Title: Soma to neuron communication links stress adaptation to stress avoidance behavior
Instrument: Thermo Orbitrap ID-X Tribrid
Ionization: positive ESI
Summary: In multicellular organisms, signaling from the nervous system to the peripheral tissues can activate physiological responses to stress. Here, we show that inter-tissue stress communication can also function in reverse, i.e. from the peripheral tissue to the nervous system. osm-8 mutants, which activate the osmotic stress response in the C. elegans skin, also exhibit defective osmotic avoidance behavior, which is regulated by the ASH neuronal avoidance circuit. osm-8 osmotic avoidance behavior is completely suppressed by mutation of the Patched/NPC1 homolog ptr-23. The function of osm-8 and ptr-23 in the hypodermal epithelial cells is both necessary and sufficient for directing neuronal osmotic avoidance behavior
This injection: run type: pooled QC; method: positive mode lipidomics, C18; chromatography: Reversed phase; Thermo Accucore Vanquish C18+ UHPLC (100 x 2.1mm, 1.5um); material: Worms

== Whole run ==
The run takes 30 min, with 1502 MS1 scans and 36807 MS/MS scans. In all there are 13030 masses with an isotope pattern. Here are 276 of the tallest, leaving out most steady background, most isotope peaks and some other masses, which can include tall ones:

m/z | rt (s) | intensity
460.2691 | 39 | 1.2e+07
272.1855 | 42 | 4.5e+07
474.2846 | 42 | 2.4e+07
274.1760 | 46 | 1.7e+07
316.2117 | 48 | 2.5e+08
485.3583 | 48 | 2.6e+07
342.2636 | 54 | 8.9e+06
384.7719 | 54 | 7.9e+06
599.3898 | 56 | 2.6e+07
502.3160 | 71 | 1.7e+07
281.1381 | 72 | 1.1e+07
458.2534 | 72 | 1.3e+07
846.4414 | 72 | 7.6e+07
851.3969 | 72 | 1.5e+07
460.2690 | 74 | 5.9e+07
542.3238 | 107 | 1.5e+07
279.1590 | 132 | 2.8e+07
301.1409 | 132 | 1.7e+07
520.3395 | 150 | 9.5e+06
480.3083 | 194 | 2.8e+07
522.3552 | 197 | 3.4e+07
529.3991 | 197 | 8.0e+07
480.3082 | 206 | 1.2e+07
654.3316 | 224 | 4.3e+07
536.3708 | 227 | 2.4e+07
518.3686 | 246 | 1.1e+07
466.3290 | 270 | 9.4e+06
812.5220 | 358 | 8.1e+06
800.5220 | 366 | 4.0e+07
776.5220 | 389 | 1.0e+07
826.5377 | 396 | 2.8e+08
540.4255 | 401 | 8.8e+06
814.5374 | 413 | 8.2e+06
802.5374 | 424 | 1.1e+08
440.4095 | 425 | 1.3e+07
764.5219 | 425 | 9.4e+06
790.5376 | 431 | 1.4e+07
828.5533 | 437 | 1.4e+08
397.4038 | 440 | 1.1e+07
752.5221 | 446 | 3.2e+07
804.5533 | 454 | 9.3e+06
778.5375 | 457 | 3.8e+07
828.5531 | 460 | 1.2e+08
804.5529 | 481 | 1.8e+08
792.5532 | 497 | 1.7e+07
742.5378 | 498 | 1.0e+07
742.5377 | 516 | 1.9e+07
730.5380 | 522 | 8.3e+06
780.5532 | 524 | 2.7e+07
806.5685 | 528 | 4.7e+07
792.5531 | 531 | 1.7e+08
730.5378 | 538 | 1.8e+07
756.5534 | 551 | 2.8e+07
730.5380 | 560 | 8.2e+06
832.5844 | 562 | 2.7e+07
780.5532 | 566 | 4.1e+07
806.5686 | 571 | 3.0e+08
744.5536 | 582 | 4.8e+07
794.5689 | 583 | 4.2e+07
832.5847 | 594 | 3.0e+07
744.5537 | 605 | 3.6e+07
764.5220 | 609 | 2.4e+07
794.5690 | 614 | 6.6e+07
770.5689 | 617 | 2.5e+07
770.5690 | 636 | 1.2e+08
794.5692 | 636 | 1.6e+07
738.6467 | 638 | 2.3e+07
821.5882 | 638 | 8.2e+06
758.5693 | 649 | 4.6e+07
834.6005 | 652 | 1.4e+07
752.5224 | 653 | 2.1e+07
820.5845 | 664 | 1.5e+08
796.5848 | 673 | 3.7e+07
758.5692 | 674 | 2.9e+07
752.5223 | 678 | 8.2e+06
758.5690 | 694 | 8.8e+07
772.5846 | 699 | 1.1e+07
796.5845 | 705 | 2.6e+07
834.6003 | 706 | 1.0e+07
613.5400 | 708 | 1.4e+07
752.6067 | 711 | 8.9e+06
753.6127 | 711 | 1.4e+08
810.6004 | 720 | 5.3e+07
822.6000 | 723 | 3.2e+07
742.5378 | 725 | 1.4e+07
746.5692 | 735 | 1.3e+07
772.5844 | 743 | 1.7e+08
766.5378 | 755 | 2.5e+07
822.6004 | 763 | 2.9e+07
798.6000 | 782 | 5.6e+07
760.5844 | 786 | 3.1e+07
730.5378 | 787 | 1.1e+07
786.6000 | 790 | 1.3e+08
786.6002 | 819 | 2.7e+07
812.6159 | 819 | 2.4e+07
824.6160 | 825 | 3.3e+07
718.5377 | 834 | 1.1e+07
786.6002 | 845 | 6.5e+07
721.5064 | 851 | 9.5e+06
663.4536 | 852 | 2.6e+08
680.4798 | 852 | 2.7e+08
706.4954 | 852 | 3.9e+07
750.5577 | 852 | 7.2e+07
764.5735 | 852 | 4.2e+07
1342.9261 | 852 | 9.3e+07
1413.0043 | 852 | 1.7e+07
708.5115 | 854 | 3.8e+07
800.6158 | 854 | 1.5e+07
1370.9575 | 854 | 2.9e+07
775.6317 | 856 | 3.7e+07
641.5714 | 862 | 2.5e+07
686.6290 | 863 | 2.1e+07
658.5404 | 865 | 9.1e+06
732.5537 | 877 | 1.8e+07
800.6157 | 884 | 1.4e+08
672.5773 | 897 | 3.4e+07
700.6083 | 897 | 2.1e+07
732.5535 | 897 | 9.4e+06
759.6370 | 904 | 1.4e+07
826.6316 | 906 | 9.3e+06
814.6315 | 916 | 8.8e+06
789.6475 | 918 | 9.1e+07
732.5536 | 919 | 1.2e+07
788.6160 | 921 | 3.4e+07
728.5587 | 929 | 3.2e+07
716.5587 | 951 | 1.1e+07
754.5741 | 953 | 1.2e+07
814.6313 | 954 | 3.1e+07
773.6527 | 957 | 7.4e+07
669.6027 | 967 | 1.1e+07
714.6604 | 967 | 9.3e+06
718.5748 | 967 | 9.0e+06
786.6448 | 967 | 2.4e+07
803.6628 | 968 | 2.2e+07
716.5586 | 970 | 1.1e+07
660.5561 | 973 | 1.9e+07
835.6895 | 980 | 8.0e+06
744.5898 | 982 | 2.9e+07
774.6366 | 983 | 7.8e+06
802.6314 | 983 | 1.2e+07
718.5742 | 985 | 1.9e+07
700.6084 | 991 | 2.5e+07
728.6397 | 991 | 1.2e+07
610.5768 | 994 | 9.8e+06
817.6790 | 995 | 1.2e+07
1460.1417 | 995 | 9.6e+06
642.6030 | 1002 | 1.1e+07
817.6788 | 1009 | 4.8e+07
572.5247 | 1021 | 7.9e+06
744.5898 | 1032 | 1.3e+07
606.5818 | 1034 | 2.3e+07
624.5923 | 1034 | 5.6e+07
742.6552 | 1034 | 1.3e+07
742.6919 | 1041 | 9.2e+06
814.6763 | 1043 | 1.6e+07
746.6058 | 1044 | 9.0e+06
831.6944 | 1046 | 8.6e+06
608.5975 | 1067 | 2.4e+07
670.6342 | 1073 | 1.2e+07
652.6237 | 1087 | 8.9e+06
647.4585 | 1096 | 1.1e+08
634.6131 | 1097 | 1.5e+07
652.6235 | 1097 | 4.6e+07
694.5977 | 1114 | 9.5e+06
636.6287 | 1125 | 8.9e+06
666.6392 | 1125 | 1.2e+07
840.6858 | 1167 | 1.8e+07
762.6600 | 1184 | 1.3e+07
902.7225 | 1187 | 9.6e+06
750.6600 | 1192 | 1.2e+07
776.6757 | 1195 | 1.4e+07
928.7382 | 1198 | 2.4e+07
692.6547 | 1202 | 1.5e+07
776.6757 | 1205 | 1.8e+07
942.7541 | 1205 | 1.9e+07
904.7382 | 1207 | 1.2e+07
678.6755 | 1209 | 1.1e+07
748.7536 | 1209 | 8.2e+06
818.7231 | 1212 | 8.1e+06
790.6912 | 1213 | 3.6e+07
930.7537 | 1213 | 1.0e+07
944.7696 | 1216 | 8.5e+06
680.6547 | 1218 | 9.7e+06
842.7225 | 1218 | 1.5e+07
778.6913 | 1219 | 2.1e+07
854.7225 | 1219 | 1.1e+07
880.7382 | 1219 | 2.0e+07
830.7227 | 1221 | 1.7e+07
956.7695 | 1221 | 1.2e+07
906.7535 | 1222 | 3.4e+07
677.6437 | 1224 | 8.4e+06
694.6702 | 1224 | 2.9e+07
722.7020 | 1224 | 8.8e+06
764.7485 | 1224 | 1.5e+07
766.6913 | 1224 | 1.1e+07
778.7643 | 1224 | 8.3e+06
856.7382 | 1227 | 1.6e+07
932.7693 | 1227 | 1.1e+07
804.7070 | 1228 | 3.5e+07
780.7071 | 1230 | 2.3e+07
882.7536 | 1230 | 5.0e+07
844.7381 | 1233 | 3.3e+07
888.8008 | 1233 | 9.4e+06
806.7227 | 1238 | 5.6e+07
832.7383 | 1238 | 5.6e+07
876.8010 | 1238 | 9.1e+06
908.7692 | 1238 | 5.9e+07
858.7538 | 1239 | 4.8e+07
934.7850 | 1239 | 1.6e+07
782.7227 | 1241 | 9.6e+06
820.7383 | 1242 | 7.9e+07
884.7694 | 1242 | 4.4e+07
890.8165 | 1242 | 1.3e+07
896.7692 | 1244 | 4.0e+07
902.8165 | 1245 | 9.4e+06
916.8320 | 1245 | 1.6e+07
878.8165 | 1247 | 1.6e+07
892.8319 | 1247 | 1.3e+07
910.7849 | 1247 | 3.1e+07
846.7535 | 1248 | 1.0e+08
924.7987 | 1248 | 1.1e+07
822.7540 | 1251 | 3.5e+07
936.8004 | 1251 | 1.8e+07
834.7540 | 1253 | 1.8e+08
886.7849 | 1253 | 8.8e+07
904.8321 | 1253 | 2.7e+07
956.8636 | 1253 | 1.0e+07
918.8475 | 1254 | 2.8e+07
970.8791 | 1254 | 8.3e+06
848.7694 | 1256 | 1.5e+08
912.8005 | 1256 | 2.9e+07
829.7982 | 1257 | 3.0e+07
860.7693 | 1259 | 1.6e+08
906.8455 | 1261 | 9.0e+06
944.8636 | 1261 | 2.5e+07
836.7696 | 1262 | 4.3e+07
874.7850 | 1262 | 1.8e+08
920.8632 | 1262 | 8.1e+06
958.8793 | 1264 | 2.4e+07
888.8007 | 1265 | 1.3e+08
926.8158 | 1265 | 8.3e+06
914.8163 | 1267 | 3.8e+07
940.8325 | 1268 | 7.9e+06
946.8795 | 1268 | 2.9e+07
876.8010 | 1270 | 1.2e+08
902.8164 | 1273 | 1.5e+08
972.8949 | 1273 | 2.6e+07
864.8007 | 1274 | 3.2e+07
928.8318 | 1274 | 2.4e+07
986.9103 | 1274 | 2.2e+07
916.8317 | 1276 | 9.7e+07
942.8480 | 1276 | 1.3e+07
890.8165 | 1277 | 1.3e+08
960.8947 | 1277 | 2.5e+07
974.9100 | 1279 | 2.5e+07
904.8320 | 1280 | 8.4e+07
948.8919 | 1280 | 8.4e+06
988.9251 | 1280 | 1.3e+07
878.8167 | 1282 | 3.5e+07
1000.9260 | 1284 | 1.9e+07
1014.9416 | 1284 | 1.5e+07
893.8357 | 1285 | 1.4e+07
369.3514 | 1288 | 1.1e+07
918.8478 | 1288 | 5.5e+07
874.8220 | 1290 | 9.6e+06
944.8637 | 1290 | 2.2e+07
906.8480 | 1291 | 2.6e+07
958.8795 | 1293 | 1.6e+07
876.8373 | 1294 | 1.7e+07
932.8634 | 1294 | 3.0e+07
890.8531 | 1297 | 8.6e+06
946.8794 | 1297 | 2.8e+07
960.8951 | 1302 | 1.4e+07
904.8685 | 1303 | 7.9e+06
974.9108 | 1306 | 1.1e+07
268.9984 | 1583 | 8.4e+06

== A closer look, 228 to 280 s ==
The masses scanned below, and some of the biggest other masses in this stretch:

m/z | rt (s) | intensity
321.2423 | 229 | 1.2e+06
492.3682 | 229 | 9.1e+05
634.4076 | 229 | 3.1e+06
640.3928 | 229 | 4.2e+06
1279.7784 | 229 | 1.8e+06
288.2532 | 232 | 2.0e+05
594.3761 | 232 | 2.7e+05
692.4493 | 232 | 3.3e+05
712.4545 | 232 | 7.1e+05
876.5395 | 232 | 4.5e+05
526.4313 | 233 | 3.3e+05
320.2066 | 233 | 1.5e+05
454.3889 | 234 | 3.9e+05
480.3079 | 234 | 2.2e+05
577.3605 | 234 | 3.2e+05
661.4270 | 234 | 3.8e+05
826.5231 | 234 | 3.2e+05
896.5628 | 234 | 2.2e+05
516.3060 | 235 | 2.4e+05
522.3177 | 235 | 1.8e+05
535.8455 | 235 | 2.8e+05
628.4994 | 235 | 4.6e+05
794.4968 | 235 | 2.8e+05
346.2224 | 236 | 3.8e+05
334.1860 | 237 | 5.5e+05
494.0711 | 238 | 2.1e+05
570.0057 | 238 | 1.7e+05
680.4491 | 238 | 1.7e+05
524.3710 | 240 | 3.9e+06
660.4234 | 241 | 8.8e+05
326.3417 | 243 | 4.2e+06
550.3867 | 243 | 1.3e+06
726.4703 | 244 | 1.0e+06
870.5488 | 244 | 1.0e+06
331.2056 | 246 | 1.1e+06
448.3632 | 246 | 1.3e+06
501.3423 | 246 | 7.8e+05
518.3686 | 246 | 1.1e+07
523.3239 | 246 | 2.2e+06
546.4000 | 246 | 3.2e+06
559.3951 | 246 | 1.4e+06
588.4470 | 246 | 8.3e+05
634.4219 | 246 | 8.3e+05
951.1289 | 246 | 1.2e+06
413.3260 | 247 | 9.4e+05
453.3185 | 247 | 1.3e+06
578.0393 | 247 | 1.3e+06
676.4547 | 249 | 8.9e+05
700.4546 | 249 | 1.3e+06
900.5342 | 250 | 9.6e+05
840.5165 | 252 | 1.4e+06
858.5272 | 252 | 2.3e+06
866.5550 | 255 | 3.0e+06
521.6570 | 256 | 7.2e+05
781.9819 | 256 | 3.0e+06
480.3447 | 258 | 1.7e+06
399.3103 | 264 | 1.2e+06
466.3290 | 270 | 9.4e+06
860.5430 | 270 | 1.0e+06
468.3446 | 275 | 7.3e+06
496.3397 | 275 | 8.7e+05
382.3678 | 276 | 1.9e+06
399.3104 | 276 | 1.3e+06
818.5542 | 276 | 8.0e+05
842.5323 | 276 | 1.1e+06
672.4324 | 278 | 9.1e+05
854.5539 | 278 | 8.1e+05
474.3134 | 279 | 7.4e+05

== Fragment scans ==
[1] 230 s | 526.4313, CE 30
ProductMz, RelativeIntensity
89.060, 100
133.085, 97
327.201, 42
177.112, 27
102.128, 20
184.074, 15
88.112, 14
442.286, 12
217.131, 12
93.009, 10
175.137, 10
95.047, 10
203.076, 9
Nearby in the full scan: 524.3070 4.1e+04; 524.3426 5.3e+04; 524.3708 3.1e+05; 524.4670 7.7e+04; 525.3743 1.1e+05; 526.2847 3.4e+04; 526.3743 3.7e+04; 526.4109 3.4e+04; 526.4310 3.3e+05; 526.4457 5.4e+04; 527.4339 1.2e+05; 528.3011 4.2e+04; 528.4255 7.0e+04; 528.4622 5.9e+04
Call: Likely formula C27H56O8 ([M+NH4]+, ion C27H60NO8+). Likely class: Organooxygen compounds.
Candidates for C27H56O8 [M+NH4]+, with the chance of each: CCCCCCCCCCCCCOCCOCCOCCOCCOCCOCCOCCO (0.19) | CCCCCCCCCCCC(C)OCCOCCOCCOCCOCCOCCOCCO (in silico) (0.10) | not listed (0.71)
Assigned peaks: m/z 327.201 C14H31O8+

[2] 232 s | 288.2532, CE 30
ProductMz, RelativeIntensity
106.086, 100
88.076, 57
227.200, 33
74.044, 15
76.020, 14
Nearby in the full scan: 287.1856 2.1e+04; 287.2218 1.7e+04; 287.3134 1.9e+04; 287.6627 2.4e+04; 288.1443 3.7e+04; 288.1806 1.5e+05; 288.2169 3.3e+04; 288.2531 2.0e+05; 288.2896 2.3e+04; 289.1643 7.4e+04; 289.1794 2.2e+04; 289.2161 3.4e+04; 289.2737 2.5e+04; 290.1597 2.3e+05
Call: Lauryl diethanolamide, CCCCCCCCCCCC(=O)N(CCO)CCO or a close isomer (C16H33NO3, [M+H]+).
Candidates for C16H33NO3 [M+H]+, with the chance of each: Lauryl diethanolamide, CCCCCCCCCCCC(=O)N(CCO)CCO (0.16) | not listed (0.84)
Assigned peaks: m/z 88.076 C4H10NO+ | m/z 106.086 C4H12NO2+ | m/z 227.200 C14H27O2+ (loss of C2H7NO)

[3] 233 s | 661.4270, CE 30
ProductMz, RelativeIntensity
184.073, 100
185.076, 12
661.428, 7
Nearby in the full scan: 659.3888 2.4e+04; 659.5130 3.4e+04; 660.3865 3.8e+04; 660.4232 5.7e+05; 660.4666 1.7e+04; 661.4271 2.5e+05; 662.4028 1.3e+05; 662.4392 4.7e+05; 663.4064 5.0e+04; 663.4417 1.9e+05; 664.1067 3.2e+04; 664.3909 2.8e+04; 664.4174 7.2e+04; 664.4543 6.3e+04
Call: Tentatively the lipid PS O-28:3 (C34H62NO9P, [M+H]+). The selected precursor is its M+1 isotope peak.

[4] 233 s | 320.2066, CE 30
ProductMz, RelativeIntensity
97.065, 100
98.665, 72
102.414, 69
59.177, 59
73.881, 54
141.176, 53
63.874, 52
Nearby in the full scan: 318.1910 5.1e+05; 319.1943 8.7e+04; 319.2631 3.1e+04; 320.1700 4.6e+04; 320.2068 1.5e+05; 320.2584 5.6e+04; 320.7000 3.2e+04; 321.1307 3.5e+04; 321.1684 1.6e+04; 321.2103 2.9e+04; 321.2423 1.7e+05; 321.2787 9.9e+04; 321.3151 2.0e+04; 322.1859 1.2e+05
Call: Best ion formula, uncertain: C15H30NO6+. Much of the strong signal is not assigned to this ion. The spectrum may be mixed.

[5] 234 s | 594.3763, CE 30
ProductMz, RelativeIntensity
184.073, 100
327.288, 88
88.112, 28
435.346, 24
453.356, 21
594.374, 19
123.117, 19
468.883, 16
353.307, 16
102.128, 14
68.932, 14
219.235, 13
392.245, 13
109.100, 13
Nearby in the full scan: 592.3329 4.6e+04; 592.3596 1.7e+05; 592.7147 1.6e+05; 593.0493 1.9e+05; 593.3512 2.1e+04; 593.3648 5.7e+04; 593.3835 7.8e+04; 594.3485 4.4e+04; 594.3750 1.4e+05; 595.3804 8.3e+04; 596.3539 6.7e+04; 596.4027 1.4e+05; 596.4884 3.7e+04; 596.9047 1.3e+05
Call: Composition C29H57NO9P+; not identified further.
Assigned peaks: m/z 88.112 C5H14N+ | m/z 102.128 C6H16N+ | m/z 123.117 C9H15+ | m/z 184.073 C5H15NO4P+ | m/z 327.288 C20H39O3+ | m/z 435.346 C27H47O4+ | m/z 453.356 C27H49O5+ | m/z 594.374 precursor

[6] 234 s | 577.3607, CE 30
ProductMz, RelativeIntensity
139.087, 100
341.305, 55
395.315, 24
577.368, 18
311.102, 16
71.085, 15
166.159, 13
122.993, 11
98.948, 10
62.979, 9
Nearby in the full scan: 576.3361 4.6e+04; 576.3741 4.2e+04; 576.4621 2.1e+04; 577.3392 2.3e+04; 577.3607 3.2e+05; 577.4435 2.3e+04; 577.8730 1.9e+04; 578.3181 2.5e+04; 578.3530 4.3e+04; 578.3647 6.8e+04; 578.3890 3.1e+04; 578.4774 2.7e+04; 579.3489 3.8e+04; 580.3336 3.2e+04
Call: Formula candidates: C33H50N2NaO5+, score 0.27. Low-mass fragments fit 166.159 C11H20N+, 139.087 C7H11N2O+, 71.085 C5H11+.

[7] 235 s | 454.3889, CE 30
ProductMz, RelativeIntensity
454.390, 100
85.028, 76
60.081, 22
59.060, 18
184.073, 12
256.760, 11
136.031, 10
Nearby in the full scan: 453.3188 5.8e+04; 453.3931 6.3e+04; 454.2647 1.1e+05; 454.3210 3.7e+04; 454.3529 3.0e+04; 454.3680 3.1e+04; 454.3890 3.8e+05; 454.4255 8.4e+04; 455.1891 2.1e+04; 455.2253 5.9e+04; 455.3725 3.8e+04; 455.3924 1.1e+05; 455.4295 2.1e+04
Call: Best ion formula, uncertain: C27H52NO4+.
Assigned peaks: m/z 60.081 C3H10N+ | m/z 85.028 C4H5O2+ | m/z 454.390 precursor

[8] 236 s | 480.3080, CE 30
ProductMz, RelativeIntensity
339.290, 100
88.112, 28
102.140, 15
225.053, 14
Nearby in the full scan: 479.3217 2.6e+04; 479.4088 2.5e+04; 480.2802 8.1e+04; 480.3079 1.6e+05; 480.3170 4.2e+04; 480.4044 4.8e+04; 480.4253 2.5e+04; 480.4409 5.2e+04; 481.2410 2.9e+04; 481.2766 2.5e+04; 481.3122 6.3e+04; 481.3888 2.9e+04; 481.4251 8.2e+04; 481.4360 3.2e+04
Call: Probably LPE 18:1, C23H46NO7P, as [M+H]+. The spectrum may be mixed.
Assigned peaks: m/z 88.112 C5H14N+ | m/z 225.053 C7H14O6P+ | m/z 339.290 C21H39O3+

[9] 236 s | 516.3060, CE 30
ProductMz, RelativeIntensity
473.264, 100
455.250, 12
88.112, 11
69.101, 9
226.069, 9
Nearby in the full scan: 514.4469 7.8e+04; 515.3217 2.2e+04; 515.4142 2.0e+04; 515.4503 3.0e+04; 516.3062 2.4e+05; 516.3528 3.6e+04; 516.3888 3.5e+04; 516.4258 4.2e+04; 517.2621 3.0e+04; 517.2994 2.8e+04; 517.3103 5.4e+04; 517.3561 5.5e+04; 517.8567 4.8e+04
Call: Likely formula C24H48NO7P ([M+Na]+, ion C24H48NNaO7P+). A better scan would help confirm this.
Assigned peaks: m/z 88.112 C5H14N+ | m/z 473.264 C22H43NaO7P+ (loss of C2H5N)

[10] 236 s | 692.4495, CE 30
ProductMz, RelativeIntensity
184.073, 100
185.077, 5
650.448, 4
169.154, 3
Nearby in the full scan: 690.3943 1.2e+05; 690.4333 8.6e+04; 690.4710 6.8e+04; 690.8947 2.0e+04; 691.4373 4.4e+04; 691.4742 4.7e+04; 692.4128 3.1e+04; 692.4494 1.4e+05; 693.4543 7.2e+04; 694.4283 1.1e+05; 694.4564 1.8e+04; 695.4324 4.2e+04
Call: Likely formula C35H66NO10P ([M+H]+, ion C35H67NO10P+).
Assigned peaks: m/z 184.073 C5H15NO4P+

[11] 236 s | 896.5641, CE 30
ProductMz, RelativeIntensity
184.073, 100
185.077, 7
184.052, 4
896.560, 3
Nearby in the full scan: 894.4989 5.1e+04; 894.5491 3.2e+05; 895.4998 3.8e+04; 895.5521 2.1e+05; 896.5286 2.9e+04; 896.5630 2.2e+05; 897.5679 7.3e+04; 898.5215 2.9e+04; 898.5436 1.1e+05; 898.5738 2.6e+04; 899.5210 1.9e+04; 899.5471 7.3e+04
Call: Best ion formula, uncertain: C48H83NO12P+.
Assigned peaks: m/z 184.073 C5H15NO4P+ | m/z 896.560 precursor

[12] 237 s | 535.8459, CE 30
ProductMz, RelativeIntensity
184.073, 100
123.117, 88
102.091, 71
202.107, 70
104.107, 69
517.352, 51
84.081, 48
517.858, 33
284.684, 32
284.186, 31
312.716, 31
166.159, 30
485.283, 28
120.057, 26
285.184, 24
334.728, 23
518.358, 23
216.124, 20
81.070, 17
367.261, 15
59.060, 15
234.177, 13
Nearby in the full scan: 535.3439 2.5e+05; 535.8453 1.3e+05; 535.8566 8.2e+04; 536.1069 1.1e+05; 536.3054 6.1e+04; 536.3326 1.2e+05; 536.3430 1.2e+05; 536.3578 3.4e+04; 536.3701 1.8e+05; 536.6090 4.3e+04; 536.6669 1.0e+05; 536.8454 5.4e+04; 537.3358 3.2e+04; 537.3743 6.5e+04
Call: Low-mass fragments fit 123.117 C9H15+, 104.107 C5H14NO+, 102.091 C5H12NO+, 84.081 C5H10N+, 81.070 C6H9+, 59.060 C2H7N2+. The spectrum may be mixed.

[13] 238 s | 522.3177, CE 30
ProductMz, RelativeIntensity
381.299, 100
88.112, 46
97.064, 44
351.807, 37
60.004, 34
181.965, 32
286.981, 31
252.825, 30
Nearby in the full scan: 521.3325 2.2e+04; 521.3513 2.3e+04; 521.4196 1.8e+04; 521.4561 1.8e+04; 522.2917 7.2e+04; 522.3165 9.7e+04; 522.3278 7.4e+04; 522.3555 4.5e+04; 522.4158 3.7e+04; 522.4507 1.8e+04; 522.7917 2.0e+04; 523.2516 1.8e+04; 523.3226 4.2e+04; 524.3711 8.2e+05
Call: Probably PE 20:1, C25H48NO8P, as [M+H]+. A better scan would help confirm this. The spectrum may be mixed.
Assigned peaks: m/z 88.112 C5H14N+ | m/z 97.064 C6H9O+ | m/z 381.299 C23H41O4+

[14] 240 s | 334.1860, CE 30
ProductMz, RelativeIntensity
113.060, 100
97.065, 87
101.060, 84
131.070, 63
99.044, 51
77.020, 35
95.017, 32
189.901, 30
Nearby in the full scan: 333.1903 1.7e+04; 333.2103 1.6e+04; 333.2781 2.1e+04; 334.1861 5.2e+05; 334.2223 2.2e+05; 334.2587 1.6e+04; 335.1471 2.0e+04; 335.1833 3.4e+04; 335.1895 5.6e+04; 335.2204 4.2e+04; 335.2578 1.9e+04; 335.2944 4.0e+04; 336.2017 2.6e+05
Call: Likely formula C15H24O7 ([M+NH4]+, ion C15H28NO7+).
Assigned peaks: m/z 97.065 C6H9O+ | m/z 99.044 C5H7O2+ | m/z 101.060 C5H9O2+ | m/z 113.060 C6H9O2+ | m/z 131.070 C6H11O3+

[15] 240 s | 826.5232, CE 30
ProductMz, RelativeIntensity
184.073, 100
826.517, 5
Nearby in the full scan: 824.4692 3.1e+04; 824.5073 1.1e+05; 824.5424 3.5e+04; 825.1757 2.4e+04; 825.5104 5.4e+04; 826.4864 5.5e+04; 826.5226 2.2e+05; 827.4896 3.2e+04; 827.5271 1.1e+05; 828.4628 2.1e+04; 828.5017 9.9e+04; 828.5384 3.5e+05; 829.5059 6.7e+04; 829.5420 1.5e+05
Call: Best ion formula, uncertain: C44H77NO11P+. A better scan would help confirm this.
Assigned peaks: m/z 184.073 C5H15NO4P+ | m/z 826.517 precursor

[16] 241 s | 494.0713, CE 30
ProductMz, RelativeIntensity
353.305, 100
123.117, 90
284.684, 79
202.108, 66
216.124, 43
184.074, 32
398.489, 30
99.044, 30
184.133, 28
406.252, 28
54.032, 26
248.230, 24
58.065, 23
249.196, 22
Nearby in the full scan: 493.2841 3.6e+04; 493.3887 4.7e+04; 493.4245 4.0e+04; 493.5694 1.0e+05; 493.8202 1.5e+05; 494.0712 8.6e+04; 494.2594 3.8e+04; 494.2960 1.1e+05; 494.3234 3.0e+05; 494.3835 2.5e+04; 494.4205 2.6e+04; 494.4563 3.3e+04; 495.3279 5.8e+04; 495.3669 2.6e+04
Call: Low-mass fragments fit 123.117 C9H15+, 99.044 C5H7O2+, 58.065 C3H8N+. The spectrum may be mixed.

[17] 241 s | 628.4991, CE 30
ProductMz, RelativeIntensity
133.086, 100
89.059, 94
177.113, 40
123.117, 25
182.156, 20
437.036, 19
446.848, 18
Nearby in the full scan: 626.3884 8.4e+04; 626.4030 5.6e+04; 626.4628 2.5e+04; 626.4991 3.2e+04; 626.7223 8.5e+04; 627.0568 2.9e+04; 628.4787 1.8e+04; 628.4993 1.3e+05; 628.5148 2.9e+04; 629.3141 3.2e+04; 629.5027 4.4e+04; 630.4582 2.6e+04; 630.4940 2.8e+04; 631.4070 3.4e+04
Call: [M+NH4]+ of C32H66O10; a weak lead is CCCCCCCCCCCCCCOCCOCCOCCOCCOCCOCCOCCOCCOCCO or something close to it.
Assigned peaks: m/z 89.059 C4H9O2+ | m/z 123.117 C9H15+ | m/z 133.086 C6H13O3+

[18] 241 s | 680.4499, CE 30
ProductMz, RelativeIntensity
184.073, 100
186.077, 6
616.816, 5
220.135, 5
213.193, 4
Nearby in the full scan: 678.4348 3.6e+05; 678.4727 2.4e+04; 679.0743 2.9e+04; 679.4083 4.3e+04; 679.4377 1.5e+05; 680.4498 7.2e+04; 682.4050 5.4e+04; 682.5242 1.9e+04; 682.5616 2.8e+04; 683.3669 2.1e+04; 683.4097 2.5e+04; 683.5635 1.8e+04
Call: Probably PS 28:0, C34H66NO10P, as [M+H]+.
Assigned peaks: m/z 184.073 C5H15NO4P+

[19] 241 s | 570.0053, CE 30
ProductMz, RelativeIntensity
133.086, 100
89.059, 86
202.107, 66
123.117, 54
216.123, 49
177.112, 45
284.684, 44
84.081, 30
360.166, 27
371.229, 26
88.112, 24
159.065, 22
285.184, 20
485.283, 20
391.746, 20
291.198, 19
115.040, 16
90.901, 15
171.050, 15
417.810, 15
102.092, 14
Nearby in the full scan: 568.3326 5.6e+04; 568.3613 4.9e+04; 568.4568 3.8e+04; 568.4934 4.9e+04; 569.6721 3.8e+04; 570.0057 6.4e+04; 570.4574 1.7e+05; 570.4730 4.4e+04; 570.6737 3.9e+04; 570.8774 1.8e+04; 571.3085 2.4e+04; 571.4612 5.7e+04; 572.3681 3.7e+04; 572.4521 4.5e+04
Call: Low-mass fragments fit 159.065 C7H11O4+, 133.086 C6H13O3+, 123.117 C9H15+, 89.059 C4H9O2+, 88.112 C5H14N+, 84.081 C5H10N+. The spectrum may be mixed.

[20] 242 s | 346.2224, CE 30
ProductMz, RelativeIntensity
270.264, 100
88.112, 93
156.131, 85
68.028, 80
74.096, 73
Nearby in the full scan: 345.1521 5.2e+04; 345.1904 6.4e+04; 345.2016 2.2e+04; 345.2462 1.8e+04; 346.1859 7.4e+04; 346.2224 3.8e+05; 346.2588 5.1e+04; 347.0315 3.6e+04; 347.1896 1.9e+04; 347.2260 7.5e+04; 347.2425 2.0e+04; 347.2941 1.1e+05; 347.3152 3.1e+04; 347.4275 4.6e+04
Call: Best ion formula, uncertain: C17H32NO6+. A better scan would help confirm this. Much of the strong signal is not assigned to this ion.

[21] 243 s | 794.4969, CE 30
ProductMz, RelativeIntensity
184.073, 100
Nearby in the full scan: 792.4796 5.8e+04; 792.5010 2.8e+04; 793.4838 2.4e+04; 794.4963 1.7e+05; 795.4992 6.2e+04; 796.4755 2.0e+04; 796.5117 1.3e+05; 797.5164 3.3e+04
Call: Best ion formula, uncertain: C43H73NO10P+. A better scan would help confirm this.
Assigned peaks: m/z 184.073 C5H15NO4P+

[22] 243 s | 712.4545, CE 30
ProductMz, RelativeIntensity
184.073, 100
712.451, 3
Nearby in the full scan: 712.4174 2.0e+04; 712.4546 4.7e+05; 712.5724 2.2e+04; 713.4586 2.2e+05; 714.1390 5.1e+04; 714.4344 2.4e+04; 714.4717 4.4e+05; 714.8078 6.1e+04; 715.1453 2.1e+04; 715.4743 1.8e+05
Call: Best ion formula, uncertain: C38H67NO9P+.
Assigned peaks: m/z 184.073 C5H15NO4P+ | m/z 712.451 precursor

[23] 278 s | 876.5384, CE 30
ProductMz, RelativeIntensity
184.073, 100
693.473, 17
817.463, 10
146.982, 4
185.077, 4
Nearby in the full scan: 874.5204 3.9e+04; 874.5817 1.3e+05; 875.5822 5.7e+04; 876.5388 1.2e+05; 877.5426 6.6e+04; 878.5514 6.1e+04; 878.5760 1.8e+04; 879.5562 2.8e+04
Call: Best ion formula, uncertain: C46H80NNaO11P+. Another ion of the same compound would help confirm this.
Assigned peaks: m/z 693.473 C43H65O7+ | m/z 817.463 C43H71NaO11P+ (loss of C3H9N)

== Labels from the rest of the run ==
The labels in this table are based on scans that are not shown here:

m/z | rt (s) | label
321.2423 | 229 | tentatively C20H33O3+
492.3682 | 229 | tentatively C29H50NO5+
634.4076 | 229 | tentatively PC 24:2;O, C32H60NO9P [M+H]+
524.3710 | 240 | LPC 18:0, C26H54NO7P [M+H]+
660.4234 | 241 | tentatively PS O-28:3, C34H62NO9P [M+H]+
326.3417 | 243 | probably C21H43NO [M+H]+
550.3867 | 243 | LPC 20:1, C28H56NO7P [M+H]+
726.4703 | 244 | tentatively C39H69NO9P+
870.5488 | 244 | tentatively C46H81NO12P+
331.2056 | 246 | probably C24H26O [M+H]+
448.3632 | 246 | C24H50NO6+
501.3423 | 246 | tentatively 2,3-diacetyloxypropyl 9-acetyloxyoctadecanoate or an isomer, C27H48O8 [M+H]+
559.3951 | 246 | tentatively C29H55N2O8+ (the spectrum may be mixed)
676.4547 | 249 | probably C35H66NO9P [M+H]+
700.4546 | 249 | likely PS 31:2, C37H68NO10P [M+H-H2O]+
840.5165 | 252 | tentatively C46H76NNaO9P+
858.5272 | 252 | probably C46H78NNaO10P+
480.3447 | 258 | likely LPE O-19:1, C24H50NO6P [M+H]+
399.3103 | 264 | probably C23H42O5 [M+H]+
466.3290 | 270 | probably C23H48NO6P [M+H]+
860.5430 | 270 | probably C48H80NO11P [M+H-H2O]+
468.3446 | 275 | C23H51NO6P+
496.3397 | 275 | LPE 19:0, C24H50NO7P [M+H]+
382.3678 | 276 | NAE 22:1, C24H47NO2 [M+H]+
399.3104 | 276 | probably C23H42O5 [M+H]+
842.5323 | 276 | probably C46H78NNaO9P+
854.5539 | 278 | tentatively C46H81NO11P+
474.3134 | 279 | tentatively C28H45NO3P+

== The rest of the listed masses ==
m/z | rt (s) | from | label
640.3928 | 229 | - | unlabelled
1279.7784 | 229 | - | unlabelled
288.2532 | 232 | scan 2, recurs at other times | Lauryl diethanolamide or an isomer, C16H33NO3 [M+H]+, usually a lab contaminant (perhaps background, or a peak's tail)
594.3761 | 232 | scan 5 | C29H57NO9P+
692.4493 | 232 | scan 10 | probably C35H66NO10P [M+H]+
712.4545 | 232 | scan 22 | tentatively C38H67NO9P+
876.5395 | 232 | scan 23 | tentatively C46H80NNaO11P+
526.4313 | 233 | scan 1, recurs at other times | probably C27H56O8 [M+NH4]+ (perhaps background, or a peak's tail)
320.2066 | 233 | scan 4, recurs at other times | tentatively C15H30NO6+ (the spectrum may be mixed) (perhaps background, or a peak's tail)
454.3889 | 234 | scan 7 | tentatively C27H52NO4+
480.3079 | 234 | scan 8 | likely LPE 18:1, C23H46NO7P [M+H]+ (the spectrum may be mixed)
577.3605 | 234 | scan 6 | unlabelled
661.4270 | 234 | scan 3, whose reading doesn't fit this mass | unlabelled
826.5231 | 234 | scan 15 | tentatively C44H77NO11P+
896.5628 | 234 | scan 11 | tentatively C48H83NO12P+
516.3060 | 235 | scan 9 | probably C24H48NO7P [M+Na]+
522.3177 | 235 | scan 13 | likely PE 20:1, C25H48NO8P [M+H]+ (the spectrum may be mixed)
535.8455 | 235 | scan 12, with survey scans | probably an isotope peak of 535.3443
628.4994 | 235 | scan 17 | tentatively CCCCCCCCCCCCCCOCCOCCOCCOCCOCCOCCOCCOCCOCCO or an isomer, C32H66O10 [M+NH4]+, usually a lab contaminant
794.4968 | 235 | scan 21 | tentatively C43H73NO10P+
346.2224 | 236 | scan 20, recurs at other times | tentatively C17H32NO6+ (the spectrum may be mixed) (perhaps background, or a peak's tail)
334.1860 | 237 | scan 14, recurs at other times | probably C15H24O7 [M+NH4]+ (perhaps background, or a peak's tail)
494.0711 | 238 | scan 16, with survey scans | probably an isotope peak of 493.5695
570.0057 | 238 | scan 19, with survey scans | probably an isotope peak of 569.6712
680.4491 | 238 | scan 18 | likely PS 28:0, C34H66NO10P [M+H]+
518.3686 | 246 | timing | probably [M+NH4]+ of the molecule that gives 501.3423 (C27H48O8)
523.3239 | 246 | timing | probably [M+Na]+ of the molecule that gives 501.3423 (C27H48O8)
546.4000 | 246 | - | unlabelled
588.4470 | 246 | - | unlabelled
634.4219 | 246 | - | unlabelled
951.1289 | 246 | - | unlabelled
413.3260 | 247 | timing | probably [M+H-H2O]+ of the molecule that gives 448.3632 (C24H46O6)
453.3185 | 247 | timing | probably [M+Na]+ of the molecule that gives 448.3632 (C24H46O6)
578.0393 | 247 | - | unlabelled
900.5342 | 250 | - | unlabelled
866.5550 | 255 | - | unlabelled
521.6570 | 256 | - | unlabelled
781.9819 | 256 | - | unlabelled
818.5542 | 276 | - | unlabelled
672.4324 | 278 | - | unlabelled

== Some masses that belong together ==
- At 246 s, 3 masses probably come from one molecule, tentatively 2,3-diacetyloxypropyl 9-acetyloxyoctadecanoate or an isomer (C27H48O8): 501.3423 [M+H]+, 523.3239 [M+Na]+ and 518.3686 [M+NH4]+.
- At 246 s, 3 masses probably come from one molecule, C24H46O6: 448.3632 [M+NH4]+, 453.3185 [M+Na]+ and 413.3260 [M+H-H2O]+.